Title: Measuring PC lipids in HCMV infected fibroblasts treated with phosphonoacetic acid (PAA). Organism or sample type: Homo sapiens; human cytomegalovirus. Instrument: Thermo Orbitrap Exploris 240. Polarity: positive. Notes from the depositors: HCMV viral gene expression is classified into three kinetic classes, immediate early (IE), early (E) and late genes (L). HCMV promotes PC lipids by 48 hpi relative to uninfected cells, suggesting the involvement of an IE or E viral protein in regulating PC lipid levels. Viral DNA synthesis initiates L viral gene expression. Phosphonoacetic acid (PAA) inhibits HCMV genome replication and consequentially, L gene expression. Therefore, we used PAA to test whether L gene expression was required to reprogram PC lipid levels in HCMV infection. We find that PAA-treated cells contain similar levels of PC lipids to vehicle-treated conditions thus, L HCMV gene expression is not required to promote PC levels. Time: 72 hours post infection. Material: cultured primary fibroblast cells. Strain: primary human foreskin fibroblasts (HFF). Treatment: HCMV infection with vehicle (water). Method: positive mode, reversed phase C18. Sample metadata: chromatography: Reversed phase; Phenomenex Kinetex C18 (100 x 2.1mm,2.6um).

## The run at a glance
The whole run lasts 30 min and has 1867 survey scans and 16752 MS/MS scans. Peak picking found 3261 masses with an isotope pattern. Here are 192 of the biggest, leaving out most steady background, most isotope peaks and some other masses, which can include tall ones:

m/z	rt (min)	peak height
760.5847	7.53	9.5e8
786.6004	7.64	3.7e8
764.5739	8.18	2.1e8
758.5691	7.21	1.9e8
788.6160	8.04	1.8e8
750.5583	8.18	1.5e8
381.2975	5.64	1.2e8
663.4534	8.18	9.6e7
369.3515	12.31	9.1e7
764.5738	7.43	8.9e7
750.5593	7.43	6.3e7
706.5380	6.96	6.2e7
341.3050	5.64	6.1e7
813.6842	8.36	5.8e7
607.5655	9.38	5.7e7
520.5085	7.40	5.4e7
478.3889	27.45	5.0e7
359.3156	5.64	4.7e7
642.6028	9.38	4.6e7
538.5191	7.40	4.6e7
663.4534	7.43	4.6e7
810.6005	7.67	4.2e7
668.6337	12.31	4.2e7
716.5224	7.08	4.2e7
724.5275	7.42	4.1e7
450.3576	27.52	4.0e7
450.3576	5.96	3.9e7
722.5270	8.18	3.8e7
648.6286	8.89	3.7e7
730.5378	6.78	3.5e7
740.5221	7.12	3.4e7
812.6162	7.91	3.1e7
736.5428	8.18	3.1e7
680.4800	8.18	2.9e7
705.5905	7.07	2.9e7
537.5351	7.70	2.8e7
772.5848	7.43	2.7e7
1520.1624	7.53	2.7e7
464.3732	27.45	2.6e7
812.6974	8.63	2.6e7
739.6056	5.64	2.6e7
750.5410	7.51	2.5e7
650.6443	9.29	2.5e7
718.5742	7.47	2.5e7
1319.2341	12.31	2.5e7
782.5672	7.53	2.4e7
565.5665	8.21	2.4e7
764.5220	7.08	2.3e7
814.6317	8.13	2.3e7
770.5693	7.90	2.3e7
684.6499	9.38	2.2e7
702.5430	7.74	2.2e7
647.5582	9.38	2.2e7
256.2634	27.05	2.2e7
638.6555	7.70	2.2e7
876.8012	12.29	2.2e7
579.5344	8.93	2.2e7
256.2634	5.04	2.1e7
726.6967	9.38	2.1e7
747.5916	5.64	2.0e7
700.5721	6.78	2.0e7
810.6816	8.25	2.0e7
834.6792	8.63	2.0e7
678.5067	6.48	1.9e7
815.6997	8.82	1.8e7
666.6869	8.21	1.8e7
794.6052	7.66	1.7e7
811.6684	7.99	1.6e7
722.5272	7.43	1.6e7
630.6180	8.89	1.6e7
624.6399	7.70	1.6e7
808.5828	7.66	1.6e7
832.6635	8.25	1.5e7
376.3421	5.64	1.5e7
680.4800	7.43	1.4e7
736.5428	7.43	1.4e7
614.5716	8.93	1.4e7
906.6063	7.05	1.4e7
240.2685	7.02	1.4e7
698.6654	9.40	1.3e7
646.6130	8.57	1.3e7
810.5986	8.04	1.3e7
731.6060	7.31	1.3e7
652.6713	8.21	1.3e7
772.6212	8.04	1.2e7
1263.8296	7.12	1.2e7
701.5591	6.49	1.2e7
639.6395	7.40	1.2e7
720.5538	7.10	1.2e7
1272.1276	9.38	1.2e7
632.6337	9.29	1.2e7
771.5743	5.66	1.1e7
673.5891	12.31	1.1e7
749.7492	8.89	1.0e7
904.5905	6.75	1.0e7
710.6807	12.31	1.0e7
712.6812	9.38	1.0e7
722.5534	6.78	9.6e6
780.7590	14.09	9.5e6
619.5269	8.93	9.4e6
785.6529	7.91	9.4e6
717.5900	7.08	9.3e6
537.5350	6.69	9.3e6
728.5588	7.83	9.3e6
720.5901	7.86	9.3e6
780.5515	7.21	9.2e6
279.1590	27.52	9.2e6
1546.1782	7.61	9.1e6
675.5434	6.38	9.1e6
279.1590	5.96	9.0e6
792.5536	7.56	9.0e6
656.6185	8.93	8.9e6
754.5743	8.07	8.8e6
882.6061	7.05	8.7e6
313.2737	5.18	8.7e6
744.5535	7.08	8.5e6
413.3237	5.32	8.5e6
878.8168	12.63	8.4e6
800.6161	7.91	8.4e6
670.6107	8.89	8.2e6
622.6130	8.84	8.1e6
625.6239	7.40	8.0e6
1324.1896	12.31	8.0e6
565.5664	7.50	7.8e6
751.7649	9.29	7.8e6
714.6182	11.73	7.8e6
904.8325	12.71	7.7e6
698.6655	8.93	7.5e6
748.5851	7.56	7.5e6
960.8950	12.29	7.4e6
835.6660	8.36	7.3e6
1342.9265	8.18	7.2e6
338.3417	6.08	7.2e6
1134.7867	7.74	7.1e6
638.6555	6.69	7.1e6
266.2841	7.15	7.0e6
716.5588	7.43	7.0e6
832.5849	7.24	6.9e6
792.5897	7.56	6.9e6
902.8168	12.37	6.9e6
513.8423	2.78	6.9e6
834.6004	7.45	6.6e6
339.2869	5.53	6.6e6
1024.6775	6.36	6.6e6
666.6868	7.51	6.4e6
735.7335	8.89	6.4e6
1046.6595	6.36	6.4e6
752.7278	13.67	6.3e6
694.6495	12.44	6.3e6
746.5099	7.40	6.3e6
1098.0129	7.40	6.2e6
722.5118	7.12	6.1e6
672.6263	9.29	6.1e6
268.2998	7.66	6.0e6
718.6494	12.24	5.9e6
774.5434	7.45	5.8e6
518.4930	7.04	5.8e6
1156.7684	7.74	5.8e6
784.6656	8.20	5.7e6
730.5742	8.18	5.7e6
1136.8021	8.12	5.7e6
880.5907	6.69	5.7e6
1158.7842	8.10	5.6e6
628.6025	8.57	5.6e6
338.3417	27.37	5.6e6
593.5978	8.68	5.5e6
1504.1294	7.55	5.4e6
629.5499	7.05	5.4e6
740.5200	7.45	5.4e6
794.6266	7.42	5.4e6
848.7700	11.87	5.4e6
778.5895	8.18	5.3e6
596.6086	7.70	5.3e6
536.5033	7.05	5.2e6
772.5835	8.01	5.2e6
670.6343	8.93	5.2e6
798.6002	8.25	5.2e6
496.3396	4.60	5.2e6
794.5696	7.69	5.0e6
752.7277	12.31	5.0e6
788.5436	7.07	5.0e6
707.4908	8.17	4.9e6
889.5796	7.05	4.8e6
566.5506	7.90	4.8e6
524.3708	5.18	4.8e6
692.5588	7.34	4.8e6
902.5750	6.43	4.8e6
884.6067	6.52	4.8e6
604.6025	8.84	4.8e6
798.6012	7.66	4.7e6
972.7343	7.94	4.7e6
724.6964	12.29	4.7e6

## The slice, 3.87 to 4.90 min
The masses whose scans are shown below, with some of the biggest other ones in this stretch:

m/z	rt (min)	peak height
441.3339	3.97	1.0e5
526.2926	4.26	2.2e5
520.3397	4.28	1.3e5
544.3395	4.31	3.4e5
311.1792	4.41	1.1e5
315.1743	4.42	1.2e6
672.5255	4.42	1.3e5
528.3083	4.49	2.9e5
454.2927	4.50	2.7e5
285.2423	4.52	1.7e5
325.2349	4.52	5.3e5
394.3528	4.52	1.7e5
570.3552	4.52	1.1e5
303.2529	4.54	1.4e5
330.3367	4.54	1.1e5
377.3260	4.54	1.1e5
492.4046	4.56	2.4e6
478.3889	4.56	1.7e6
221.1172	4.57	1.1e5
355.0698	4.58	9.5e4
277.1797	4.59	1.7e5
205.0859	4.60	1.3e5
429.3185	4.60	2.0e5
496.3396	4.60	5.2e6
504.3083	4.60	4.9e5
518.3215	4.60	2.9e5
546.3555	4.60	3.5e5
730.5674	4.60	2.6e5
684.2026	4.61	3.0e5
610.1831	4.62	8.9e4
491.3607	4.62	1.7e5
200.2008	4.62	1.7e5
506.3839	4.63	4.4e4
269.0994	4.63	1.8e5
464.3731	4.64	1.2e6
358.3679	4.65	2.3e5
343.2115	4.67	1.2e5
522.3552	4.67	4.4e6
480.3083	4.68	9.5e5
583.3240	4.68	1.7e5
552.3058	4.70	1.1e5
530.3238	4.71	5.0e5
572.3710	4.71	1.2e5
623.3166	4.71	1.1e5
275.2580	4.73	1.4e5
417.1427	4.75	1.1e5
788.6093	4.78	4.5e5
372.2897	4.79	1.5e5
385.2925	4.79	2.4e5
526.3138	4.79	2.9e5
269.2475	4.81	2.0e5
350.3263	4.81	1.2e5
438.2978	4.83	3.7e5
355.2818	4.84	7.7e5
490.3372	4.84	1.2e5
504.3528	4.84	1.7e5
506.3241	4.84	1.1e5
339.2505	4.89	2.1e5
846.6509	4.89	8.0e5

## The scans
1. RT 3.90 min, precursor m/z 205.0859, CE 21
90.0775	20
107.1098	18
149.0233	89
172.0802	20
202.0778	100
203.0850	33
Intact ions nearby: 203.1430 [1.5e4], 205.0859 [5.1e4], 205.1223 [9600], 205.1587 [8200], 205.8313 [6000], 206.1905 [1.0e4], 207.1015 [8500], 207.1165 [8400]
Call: Tentative composition C12H13O3+.

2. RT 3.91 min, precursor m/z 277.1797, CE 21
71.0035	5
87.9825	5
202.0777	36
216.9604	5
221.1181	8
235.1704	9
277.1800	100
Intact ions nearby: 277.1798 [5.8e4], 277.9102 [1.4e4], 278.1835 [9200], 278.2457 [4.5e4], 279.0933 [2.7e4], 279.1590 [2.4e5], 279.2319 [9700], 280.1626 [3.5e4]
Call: Composition C17H25O3+; not identified further. A better scan would help confirm this.

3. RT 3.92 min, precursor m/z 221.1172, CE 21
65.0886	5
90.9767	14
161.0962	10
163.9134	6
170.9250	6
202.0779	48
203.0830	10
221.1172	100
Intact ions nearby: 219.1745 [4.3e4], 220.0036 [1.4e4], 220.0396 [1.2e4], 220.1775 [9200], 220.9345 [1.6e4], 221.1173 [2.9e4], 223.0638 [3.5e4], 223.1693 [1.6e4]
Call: Composition C13H17O3+; not identified further. A better scan would help confirm this.

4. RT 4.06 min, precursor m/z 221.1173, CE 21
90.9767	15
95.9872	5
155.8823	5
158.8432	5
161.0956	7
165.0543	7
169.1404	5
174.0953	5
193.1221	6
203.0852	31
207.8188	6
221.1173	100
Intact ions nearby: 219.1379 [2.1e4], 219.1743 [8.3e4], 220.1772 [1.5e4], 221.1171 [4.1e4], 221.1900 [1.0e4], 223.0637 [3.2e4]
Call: Composition C13H17O3+; not identified further. A better scan would help confirm this.

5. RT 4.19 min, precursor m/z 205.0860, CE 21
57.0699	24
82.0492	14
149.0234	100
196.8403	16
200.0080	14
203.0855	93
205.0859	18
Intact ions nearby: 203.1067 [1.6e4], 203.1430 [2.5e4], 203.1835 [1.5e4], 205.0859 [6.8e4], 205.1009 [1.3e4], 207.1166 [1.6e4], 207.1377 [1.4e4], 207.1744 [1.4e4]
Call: Tentative composition C12H13O3+.

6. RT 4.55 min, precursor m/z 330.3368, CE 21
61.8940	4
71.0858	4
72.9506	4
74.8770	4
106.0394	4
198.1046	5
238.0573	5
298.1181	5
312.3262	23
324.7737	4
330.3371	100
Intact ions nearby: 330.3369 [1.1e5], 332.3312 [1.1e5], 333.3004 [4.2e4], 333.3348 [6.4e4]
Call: Tentative composition C20H44NO2+.

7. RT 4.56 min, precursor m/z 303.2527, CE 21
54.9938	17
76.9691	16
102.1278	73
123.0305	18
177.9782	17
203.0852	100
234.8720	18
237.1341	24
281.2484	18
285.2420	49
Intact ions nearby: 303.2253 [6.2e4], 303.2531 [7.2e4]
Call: Tentative composition C17H35O4+. Some main peaks are unassigned, so the spectrum may be mixed.

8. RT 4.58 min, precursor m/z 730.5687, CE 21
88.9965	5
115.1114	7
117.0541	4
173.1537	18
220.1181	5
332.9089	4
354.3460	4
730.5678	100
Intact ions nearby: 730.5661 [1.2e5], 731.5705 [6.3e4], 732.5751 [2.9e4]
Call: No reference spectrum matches. Formula: undetermined.

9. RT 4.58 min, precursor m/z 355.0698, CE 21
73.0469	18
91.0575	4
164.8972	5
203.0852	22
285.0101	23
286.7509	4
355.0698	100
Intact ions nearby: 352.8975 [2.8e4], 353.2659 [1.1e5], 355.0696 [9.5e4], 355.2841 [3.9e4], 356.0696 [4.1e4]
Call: Reads as siloxane background ion.

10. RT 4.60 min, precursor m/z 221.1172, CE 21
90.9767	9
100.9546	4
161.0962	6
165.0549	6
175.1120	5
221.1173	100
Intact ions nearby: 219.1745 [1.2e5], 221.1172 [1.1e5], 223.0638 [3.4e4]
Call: Composition C13H17O3+; not identified further.
Chance of each structure: CC12CCC(=O)C(CCC(=O)O)C1CCC2=O as [M+H-H2O]+, p=8% | 3-(2,2-dimethyl-3H-1-benzofuran-6-yl)propanoic acid, CC1(C)Cc2ccc(CCC(=O)O)cc2O1 as [M+H]+, p=4% | none of these, p=88%
Fragment ions: 161.0962: C11H13O+ (loss of C2H4O2) | 165.0549: C9H9O3+ (loss of C4H8) | 175.1120: C12H15O+ (loss of CH2O2) | 221.1173: precursor

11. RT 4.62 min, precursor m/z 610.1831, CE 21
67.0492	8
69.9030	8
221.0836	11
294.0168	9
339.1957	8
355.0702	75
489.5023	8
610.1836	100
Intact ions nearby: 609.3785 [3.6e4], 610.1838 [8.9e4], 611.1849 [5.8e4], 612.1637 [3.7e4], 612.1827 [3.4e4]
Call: Reads as siloxane background ion. A better scan would help confirm this.

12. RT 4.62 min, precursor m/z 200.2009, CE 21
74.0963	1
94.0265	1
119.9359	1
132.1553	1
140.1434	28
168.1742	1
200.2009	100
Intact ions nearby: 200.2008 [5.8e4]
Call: Likely formula C12H25NO ([M+H]+, ion C12H26NO+).
Fragment ions: 74.0963: C4H12N+ (loss of C8H14O) | 140.1434: C9H18N+ (loss of C3H8O) | 200.2009: precursor

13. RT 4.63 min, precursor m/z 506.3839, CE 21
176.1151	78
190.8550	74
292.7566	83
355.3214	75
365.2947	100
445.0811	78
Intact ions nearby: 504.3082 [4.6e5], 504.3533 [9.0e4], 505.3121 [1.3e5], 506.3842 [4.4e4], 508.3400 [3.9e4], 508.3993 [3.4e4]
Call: Tentative composition C30H52NO5+. A better scan would help confirm this. Some main peaks are unassigned, so the spectrum may be mixed.

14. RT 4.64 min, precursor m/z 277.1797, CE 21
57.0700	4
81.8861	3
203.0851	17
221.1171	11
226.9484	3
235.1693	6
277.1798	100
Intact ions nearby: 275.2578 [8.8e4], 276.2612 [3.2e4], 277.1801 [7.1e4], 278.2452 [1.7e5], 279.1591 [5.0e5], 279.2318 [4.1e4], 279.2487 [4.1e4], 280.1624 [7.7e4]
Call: Tentative composition C17H25O3+.

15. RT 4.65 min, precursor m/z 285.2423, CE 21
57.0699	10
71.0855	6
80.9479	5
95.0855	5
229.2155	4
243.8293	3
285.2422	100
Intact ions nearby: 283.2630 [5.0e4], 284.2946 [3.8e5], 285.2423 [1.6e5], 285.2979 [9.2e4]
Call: Likely formula C17H32O3 ([M+H]+, ion C17H33O3+).
Fragment ions: 57.0699: C4H9+ | 71.0855: C5H11+ | 95.0855: C7H11+ (loss of C10H22O3) | 229.2155: C14H29O2+ (loss of C3H4O) | 285.2422: precursor

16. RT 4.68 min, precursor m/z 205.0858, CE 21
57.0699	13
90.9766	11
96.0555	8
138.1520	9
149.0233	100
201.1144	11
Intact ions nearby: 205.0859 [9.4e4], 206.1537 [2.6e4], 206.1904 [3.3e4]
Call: Composition C12H13O3+; not identified further.
Fragment ions: 57.0699: C4H9+ (loss of C8H4O3) | 149.0233: C8H5O3+ (loss of C4H8)

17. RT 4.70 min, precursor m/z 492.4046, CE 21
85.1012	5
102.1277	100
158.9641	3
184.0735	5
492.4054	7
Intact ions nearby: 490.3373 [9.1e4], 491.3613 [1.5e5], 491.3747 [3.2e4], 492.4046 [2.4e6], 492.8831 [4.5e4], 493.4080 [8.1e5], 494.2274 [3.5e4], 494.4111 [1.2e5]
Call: Tentatively CCCCCCNC(=O)CCC(C)C1CCC2C3C(O)CC4CC(O)CCC4(C)C3CC(O)C12C (C30H53NO4, [M+H]+).
Chance of each structure for C30H53NO4 [M+H]+: CCCCCCNC(=O)CCC(C)C1CCC2C3C(O)CC4CC(O)CCC4(C)C3CC(O)C12C, p=51% | CCCCCCNC(=O)CCC(C)C1CCC2C3C(O)C(O)C4CC(O)CCC4(C)C3CCC12C (in silico), p=4% | none of these, p=45%
Fragment ions: 85.1012: C6H13+ | 102.1277: C6H16N+ | 492.4054: precursor

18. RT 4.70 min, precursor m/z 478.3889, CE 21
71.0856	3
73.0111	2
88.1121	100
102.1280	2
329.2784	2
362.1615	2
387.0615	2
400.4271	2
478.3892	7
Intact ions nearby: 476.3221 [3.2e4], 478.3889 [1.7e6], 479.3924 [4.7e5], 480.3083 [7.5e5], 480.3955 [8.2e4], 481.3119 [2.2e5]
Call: Tentative composition C29H52NO4+. Class: Steroids and steroid derivatives.
Fragment ions: 88.1121: C5H14N+ | 478.3892: precursor

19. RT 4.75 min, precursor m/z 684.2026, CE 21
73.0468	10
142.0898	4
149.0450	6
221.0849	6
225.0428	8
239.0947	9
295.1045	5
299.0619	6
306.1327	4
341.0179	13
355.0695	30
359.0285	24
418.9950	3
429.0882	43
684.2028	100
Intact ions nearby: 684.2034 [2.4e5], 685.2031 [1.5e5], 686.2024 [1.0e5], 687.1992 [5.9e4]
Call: Reads as siloxane background ion.

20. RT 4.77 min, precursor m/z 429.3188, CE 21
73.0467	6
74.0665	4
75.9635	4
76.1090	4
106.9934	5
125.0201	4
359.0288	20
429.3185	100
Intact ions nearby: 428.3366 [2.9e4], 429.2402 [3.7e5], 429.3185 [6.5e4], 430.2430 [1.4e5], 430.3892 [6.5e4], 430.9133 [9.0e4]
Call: Reads as siloxane background ion. A better scan would help confirm this. The spectrum may be mixed.

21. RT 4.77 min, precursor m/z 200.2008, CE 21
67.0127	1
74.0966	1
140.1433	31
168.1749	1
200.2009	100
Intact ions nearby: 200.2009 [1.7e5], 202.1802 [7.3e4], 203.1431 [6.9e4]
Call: Likely formula C12H25NO ([M+H]+, ion C12H26NO+).
Fragment ions: 140.1433: C9H18N+ (loss of C3H8O) | 200.2009: precursor

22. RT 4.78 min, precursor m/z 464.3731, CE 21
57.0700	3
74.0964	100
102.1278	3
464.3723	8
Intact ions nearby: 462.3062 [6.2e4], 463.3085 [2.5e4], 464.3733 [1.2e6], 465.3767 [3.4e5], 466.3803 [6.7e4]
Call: Tentative composition C28H50NO4+.
Fragment ions: 74.0964: C4H12N+ | 464.3723: precursor

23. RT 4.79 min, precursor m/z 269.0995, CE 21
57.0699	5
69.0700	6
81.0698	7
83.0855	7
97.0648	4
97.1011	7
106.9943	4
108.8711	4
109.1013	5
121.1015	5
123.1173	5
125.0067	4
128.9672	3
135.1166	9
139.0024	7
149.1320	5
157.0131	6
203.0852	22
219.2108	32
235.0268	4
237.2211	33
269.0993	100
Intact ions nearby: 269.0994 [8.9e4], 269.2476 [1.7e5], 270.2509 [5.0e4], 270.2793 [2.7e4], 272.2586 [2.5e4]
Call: Tentative composition C11H18NaO6+. The call may need more than this one scan. The spectrum may be mixed.

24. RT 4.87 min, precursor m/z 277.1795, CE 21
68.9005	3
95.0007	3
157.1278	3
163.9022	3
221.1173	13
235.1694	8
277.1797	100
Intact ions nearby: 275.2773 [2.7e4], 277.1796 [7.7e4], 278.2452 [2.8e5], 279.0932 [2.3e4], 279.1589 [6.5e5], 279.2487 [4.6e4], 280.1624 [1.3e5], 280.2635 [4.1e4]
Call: Tentative composition C17H25O3+.
Fragment ions: 221.1173: C13H17O3+ (loss of C4H8) | 235.1694: C15H23O2+ (loss of C2H2O) | 277.1797: precursor

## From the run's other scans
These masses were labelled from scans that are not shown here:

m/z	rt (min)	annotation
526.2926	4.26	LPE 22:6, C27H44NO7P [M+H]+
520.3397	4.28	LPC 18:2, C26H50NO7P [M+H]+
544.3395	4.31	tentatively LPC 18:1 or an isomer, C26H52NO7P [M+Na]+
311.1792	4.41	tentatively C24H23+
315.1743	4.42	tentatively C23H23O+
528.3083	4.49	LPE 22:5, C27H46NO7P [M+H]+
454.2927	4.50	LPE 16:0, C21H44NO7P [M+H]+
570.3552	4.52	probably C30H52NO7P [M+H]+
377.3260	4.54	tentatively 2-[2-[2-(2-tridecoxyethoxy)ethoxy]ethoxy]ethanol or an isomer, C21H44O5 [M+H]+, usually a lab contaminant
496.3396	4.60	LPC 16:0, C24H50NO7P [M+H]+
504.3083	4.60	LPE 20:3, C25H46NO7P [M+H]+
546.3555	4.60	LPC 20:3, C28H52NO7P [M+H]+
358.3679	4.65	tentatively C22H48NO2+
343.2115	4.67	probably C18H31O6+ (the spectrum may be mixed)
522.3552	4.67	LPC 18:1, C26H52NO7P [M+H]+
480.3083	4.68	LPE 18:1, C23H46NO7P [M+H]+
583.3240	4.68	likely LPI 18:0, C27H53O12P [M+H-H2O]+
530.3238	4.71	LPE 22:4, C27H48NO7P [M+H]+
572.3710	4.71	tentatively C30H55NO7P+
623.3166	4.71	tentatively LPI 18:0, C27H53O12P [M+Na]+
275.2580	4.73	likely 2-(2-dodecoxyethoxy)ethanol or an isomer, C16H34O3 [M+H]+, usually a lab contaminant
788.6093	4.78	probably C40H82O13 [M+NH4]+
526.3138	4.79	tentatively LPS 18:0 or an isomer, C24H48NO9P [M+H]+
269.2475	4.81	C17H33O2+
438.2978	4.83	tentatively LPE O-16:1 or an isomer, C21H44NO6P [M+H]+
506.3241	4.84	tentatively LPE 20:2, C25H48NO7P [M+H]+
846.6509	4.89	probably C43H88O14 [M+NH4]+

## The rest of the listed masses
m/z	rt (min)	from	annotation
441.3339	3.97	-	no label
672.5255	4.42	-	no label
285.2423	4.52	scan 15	probably C17H32O3 [M+H]+
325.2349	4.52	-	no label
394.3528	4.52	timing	probably [M+NH4]+ of the molecule that gives 377.3260 (C21H44O5), usually a lab contaminant
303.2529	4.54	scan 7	tentatively C17H35O4+ (the spectrum may be mixed)
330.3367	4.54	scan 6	tentatively C20H44NO2+
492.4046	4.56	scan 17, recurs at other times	tentatively CCCCCCNC(=O)CCC(C)C1CCC2C3C(O)CC4CC(O)CCC4(C)C3CC(O)C12C, C30H53NO4 [M+H]+ (perhaps background, or a peak's tail)
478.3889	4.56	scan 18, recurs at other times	tentatively C29H52NO4+ (perhaps background, or a peak's tail)
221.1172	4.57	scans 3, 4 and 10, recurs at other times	probably C13H17O3+ (perhaps background, or a peak's tail)
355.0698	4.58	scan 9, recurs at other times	probably a siloxane background ion (perhaps background, or a peak's tail)
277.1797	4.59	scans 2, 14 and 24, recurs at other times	probably C17H25O3+ (perhaps background, or a peak's tail)
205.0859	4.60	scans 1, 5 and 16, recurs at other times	tentatively C12H13O3+ (perhaps background, or a peak's tail)
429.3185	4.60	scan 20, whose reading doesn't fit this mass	no label
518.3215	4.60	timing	probably [M+Na]+ of the molecule that gives 496.3396 (LPC 16:0)
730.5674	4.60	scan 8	no label
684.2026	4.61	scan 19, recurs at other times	probably a siloxane background ion (perhaps background, or a peak's tail)
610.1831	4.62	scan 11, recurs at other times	probably a siloxane background ion (perhaps background, or a peak's tail)
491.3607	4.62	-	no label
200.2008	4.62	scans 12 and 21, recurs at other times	probably C12H25NO [M+H]+ (perhaps background, or a peak's tail)
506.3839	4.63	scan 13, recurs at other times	tentatively C30H52NO5+ (the spectrum may be mixed) (perhaps background, or a peak's tail)
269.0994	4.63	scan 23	tentatively C11H18NaO6+ (the spectrum may be mixed)
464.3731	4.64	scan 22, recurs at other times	tentatively C28H50NO4+ (perhaps background, or a peak's tail)
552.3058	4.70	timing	probably [M+Na]+ of the molecule that gives 530.3238 (LPE 22:4)
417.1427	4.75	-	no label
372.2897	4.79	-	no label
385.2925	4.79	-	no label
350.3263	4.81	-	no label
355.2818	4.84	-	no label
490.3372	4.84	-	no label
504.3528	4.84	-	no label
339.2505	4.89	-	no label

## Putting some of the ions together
- At 4.54 min, 2 masses probably come from one molecule, tentatively 2-[2-[2-(2-tridecoxyethoxy)ethoxy]ethoxy]ethanol or an isomer (C21H44O5), usually a lab contaminant: 377.3260 [M+H]+ and 394.3528 [M+NH4]+.
- At 4.60 min, 2 masses probably come from one molecule, LPC 16:0 (C24H50NO7P): 496.3396 [M+H]+ and 518.3215 [M+Na]+.
- At 4.71 min, 2 masses probably come from one molecule, LPE 22:4 (C27H48NO7P): 530.3238 [M+H]+ and 552.3058 [M+Na]+.